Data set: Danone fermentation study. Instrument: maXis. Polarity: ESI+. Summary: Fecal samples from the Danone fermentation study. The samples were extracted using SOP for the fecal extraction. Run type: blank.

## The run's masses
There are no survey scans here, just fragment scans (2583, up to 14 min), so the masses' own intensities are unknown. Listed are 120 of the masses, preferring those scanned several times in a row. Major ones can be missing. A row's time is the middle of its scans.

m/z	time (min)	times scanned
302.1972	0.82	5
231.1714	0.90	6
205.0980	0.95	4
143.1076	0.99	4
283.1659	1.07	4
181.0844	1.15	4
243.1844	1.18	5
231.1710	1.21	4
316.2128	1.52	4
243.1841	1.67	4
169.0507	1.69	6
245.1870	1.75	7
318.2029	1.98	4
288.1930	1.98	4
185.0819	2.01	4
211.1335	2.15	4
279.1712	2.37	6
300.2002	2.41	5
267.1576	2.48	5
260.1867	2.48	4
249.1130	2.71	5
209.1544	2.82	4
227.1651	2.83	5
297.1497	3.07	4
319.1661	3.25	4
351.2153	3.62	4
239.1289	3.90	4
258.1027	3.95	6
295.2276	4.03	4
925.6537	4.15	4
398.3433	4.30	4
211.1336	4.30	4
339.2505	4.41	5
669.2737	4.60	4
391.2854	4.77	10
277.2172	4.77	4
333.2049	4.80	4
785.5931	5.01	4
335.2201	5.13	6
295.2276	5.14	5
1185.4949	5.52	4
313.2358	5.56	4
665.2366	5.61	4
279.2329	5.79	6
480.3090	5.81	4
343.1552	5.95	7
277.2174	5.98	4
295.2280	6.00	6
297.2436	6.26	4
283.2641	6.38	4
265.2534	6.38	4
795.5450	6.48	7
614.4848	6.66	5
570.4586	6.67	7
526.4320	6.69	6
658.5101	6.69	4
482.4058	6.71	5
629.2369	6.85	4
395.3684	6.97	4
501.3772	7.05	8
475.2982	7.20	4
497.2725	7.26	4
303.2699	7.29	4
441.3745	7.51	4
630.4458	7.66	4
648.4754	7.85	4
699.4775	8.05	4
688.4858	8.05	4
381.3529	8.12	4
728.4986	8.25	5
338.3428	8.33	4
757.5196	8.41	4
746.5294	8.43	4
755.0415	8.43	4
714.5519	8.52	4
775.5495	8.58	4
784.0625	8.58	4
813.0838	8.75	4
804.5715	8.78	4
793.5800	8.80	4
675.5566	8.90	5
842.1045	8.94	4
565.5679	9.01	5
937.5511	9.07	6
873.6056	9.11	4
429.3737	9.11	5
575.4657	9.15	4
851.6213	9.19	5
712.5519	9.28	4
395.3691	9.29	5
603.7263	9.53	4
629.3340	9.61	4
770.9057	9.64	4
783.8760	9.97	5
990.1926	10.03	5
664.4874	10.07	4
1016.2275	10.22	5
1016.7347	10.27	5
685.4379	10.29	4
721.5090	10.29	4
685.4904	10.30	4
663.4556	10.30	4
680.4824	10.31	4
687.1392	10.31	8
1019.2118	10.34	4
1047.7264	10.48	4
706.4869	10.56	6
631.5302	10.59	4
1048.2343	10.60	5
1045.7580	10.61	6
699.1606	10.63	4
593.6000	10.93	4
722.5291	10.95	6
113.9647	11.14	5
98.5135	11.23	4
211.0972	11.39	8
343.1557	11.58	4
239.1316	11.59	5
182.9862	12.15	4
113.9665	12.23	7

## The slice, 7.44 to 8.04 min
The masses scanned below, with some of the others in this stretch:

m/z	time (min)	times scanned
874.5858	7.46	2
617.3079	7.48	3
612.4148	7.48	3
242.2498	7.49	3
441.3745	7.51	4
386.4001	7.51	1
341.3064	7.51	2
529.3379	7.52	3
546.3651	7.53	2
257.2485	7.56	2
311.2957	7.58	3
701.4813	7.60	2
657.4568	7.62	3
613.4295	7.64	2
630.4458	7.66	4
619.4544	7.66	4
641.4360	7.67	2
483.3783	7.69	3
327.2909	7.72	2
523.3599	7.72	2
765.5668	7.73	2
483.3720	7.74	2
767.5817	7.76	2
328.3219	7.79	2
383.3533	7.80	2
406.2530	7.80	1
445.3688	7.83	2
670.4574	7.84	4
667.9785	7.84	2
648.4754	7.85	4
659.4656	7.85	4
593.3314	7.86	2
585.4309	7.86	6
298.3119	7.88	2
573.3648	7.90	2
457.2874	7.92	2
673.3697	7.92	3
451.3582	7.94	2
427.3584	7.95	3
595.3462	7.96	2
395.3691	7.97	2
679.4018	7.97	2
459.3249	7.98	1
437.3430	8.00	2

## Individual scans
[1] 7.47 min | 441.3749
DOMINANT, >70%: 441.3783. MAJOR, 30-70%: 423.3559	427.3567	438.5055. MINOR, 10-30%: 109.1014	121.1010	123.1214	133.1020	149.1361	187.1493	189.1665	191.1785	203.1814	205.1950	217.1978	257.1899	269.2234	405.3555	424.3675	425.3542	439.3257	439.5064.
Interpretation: The ion is C30H49O2+.

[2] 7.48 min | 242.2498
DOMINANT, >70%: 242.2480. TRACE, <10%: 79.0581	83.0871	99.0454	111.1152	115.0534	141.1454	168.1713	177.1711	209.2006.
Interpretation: The ion is C15H32NO+. A better scan would help confirm this.

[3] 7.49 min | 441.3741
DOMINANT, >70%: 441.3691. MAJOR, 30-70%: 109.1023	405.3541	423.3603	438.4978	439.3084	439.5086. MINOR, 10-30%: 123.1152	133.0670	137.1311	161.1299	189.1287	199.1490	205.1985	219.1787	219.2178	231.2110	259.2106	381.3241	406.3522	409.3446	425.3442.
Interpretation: Mass differences fit 2 H2O to 405.3541. Small ions: 109.1023 C8H13+. No formula scored well. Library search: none.

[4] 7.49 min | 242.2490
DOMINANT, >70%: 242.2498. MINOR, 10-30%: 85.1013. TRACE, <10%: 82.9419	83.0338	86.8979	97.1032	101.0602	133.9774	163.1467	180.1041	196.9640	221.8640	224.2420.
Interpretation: Ion formula probably C15H32NO+.

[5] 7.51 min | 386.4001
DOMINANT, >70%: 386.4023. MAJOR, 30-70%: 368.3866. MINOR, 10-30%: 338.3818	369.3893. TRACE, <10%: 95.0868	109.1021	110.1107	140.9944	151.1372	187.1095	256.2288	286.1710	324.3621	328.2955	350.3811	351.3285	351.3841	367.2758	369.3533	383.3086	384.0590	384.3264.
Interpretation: The ion is C24H52NO2+.

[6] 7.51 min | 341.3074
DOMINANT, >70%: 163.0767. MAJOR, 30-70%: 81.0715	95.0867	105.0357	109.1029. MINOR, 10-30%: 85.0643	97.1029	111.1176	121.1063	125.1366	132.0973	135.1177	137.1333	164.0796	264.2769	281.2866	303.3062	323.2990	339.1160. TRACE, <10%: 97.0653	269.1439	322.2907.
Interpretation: Ion formula probably C21H41O3+.

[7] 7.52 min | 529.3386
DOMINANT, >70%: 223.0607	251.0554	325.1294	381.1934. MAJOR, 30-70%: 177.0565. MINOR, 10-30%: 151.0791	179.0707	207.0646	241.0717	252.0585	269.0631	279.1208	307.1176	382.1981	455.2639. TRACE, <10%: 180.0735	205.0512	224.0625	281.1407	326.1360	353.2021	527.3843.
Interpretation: Ion formula probably C28H49O9+. (p = 0.68).
Peaks:
  177.0565 = C10H9O3+
  179.0707 = C10H11O3+
  205.0512 = C11H9O4+
  223.0607 = C11H11O5+
  241.0717 = C11H13O6+
  251.0554 = C12H11O6+
  281.1407 = C15H21O5+
  455.2639 = C24H39O8+ (C4H10O lost)

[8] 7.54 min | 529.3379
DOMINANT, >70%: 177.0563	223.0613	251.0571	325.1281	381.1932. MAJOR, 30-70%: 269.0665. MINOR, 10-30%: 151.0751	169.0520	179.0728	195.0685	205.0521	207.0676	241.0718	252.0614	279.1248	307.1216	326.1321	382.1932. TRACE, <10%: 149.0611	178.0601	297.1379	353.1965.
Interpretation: Ion formula probably C28H49O9+. (p = 0.68).
Peaks:
  149.0611 = C9H9O2+
  151.0751 = C9H11O2+
  177.0563 = C10H9O3+
  205.0521 = C11H9O4+
  207.0676 = C11H11O4+
  223.0613 = C11H11O5+
  241.0718 = C11H13O6+
  251.0571 = C12H11O6+
  269.0665 = C12H13O7+
  279.1248 = C15H19O5+
  353.1965 = C19H29O6+

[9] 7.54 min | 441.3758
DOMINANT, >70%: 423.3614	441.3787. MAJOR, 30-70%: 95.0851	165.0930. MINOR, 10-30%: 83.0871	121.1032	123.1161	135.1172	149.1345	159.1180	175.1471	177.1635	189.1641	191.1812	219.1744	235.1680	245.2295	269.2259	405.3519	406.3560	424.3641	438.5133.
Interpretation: Formula candidates: C30H49O2+ 0.87. Under C30H49O2+: assigned product ions: 423.3614 C30H47O+, 405.3519 C30H45+, 269.2259 C20H29+, 219.1744 C15H23O+, 191.1812 C14H23+, 189.1641 C14H21+, 177.1635 C13H21+, 165.0930 C10H13O2+, 159.1180 C12H15+, 135.1172 C10H15+, 95.0851 C7H11+, 83.0871 C6H11+. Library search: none.

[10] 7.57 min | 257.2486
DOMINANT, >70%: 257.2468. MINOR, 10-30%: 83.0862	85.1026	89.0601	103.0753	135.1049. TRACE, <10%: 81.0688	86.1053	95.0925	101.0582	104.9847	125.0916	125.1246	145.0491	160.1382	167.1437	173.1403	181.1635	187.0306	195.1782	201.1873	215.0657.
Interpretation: C16H33O2+; most likely C16H32O2 as [M+H]+. No structure assigned.

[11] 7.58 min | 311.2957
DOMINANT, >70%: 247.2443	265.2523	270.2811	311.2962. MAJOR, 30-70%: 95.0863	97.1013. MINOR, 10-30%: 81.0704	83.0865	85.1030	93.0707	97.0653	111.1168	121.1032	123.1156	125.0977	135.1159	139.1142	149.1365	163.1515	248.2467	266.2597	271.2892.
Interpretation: Probably FA 18:1 ethyl ester, C20H38O2, as [M+H]+. A better scan would help confirm this. (p = 0.70).
Peaks:
  81.0704 = C6H9+
  83.0865 = C6H11+
  93.0707 = C7H9+
  95.0863 = C7H11+
  97.0653 = C6H9O+
  97.1013 = C7H13+
  111.1168 = C8H15+
  125.0977 = C8H13O+
  247.2443 = C18H31+
  265.2523 = C18H33O+ (C2H6O lost)
  311.2962 = C20H39O2+ (precursor)

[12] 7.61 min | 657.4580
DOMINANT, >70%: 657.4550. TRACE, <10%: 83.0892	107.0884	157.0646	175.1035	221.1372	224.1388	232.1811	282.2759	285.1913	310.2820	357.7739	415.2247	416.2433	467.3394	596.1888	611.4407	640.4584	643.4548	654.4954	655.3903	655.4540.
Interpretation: The ion is C34H66NaO10+. Another ion of the same compound would help confirm this.

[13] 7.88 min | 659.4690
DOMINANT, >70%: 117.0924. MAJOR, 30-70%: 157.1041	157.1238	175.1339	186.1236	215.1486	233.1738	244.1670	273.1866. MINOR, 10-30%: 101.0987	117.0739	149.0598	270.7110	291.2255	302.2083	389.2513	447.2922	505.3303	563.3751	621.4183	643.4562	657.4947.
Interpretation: Small ions: 157.1238 C9H17O2+, 117.0924 C6H13O2+. No formula scored well. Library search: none.

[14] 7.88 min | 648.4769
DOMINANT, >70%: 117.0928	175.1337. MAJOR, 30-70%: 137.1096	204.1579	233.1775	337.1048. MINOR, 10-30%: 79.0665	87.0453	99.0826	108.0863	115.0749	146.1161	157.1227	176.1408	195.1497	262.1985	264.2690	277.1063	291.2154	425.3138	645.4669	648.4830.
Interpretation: Small ions: 117.0928 C6H13O2+, 87.0453 C4H7O2+. No formula scored well. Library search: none.

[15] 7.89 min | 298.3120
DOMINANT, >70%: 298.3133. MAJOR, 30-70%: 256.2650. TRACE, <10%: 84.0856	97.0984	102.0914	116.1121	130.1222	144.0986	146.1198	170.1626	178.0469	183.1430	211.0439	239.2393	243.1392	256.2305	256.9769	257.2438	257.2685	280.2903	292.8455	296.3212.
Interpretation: C19H40NO+; most likely C19H39NO as [M+H]+. No structure assigned. (p = 0.92). Class: Fatty Acyls. A better scan would help confirm this.
Peaks:
  102.0914 = C5H12NO+
  130.1222 = C7H16NO+
  239.2393 = C16H31O+ (C3H9N lost)
  256.2650 = C16H34NO+ (C3H6 lost)
  298.3133 = C19H40NO+ (precursor)

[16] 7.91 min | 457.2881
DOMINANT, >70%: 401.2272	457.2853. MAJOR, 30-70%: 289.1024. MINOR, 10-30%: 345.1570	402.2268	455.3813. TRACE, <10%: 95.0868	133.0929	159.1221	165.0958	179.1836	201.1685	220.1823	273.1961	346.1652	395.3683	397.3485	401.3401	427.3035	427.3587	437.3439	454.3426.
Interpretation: Mass differences fit C4H8 to 401.2272. Small ions: 95.0868 C7H11+. No formula scored well. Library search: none.

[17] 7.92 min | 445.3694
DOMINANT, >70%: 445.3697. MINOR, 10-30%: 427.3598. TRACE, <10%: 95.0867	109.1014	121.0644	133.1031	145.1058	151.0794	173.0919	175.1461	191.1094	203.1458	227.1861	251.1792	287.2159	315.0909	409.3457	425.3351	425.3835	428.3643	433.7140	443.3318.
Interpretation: The ion is C29H49O3+.

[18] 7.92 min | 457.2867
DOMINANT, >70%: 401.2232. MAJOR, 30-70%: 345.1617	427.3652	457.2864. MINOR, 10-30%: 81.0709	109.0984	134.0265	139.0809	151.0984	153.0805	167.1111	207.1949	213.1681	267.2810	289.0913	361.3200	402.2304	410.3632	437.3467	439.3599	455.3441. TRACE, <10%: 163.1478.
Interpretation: Mass differences fit C4H8 to 401.2232. Small ions: 81.0709 C6H9+. No formula scored well. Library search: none.

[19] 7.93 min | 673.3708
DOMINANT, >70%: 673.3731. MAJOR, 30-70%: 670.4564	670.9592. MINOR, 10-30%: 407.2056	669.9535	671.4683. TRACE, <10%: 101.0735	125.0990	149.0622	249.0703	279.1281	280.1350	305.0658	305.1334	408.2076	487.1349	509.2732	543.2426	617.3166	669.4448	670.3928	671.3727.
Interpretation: Ion formula probably C39H54NaO8+. Another ion of the same compound would help confirm this. Some main peaks are unassigned, so the spectrum may be mixed.

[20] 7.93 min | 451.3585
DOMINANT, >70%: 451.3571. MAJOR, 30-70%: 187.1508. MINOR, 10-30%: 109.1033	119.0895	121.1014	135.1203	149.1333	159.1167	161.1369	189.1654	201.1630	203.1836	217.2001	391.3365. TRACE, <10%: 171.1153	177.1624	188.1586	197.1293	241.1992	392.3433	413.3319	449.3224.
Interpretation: The ion is C31H47O2+.

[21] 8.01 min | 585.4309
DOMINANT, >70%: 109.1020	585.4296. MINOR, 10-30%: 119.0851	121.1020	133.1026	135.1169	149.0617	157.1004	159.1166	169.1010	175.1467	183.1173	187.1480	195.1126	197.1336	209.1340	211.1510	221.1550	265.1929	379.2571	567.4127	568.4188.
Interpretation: C40H57O3+; most likely C40H56O3 as [M+H]+. No structure assigned. (p = 0.76).
Peaks:
  109.1020 = C8H13+
  119.0851 = C9H11+
  121.1020 = C9H13+
  133.1026 = C10H13+
  135.1169 = C10H15+
  159.1166 = C12H15+
  169.1010 = C13H13+
  183.1173 = C14H15+
  187.1480 = C14H19+
  197.1336 = C15H17+
  209.1340 = C16H17+
  221.1550 = C14H21O2+
  585.4296 = C40H57O3+ (precursor)
Chance of each structure for C40H56O3 [M+H]+:
  Antheraxanthin, CC(C=CC=C(C)C=CC1=C(C)CC(O)CC1(C)C)=CC=CC=C(C)C=CC=C(C)C=CC12OC1(C)CC(O)CC2(C)C 0.24
  capsanthin, CC(C=CC=C(C)C=CC(=O)C1(C)CC(O)CC1(C)C)=CC=CC=C(C)C=CC=C(C)C=CC1=C(C)CC(O)CC1(C)C 0.21
  CC(=O)CCCC(C)(C)C(=O)C=CC(C)=CC=CC(C)=CC=CC=C(C)C=CC=C(C)C=CC12OC1(C)CCCC2(C)C 0.04
  something else 0.51

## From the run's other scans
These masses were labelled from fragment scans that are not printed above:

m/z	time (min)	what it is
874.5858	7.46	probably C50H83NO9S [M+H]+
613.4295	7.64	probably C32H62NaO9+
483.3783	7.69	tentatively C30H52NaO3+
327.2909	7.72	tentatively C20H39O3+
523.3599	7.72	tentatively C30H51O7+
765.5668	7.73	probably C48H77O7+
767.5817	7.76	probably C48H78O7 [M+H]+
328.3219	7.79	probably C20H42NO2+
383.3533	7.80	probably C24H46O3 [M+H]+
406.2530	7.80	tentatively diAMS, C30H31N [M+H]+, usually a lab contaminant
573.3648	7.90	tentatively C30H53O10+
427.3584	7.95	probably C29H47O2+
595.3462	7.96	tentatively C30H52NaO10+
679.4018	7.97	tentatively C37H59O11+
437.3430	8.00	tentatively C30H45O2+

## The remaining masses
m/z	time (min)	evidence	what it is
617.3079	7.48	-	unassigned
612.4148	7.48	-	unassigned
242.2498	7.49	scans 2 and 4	probably C15H32NO+
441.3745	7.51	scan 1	probably C30H49O2+
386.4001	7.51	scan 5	probably C24H52NO2+
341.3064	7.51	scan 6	tentatively C21H41O3+
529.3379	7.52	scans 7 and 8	tentatively C28H49O9+
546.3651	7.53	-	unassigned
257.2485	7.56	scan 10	probably C16H32O2 [M+H]+
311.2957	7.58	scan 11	likely FA 18:1 ethyl ester, C20H38O2 [M+H]+
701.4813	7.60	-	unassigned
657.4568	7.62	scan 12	probably C34H66NaO10+
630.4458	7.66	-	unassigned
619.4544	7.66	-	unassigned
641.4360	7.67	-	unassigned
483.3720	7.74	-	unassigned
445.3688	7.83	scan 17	probably C29H49O3+
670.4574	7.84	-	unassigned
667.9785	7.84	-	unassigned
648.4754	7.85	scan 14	unassigned
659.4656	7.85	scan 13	unassigned
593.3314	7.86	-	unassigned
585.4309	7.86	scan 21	probably C40H56O3 [M+H]+
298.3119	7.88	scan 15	probably C19H39NO [M+H]+
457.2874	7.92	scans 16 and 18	unassigned
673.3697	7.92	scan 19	tentatively C39H54NaO8+ (the spectrum may be mixed)
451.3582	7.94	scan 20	probably C31H47O2+
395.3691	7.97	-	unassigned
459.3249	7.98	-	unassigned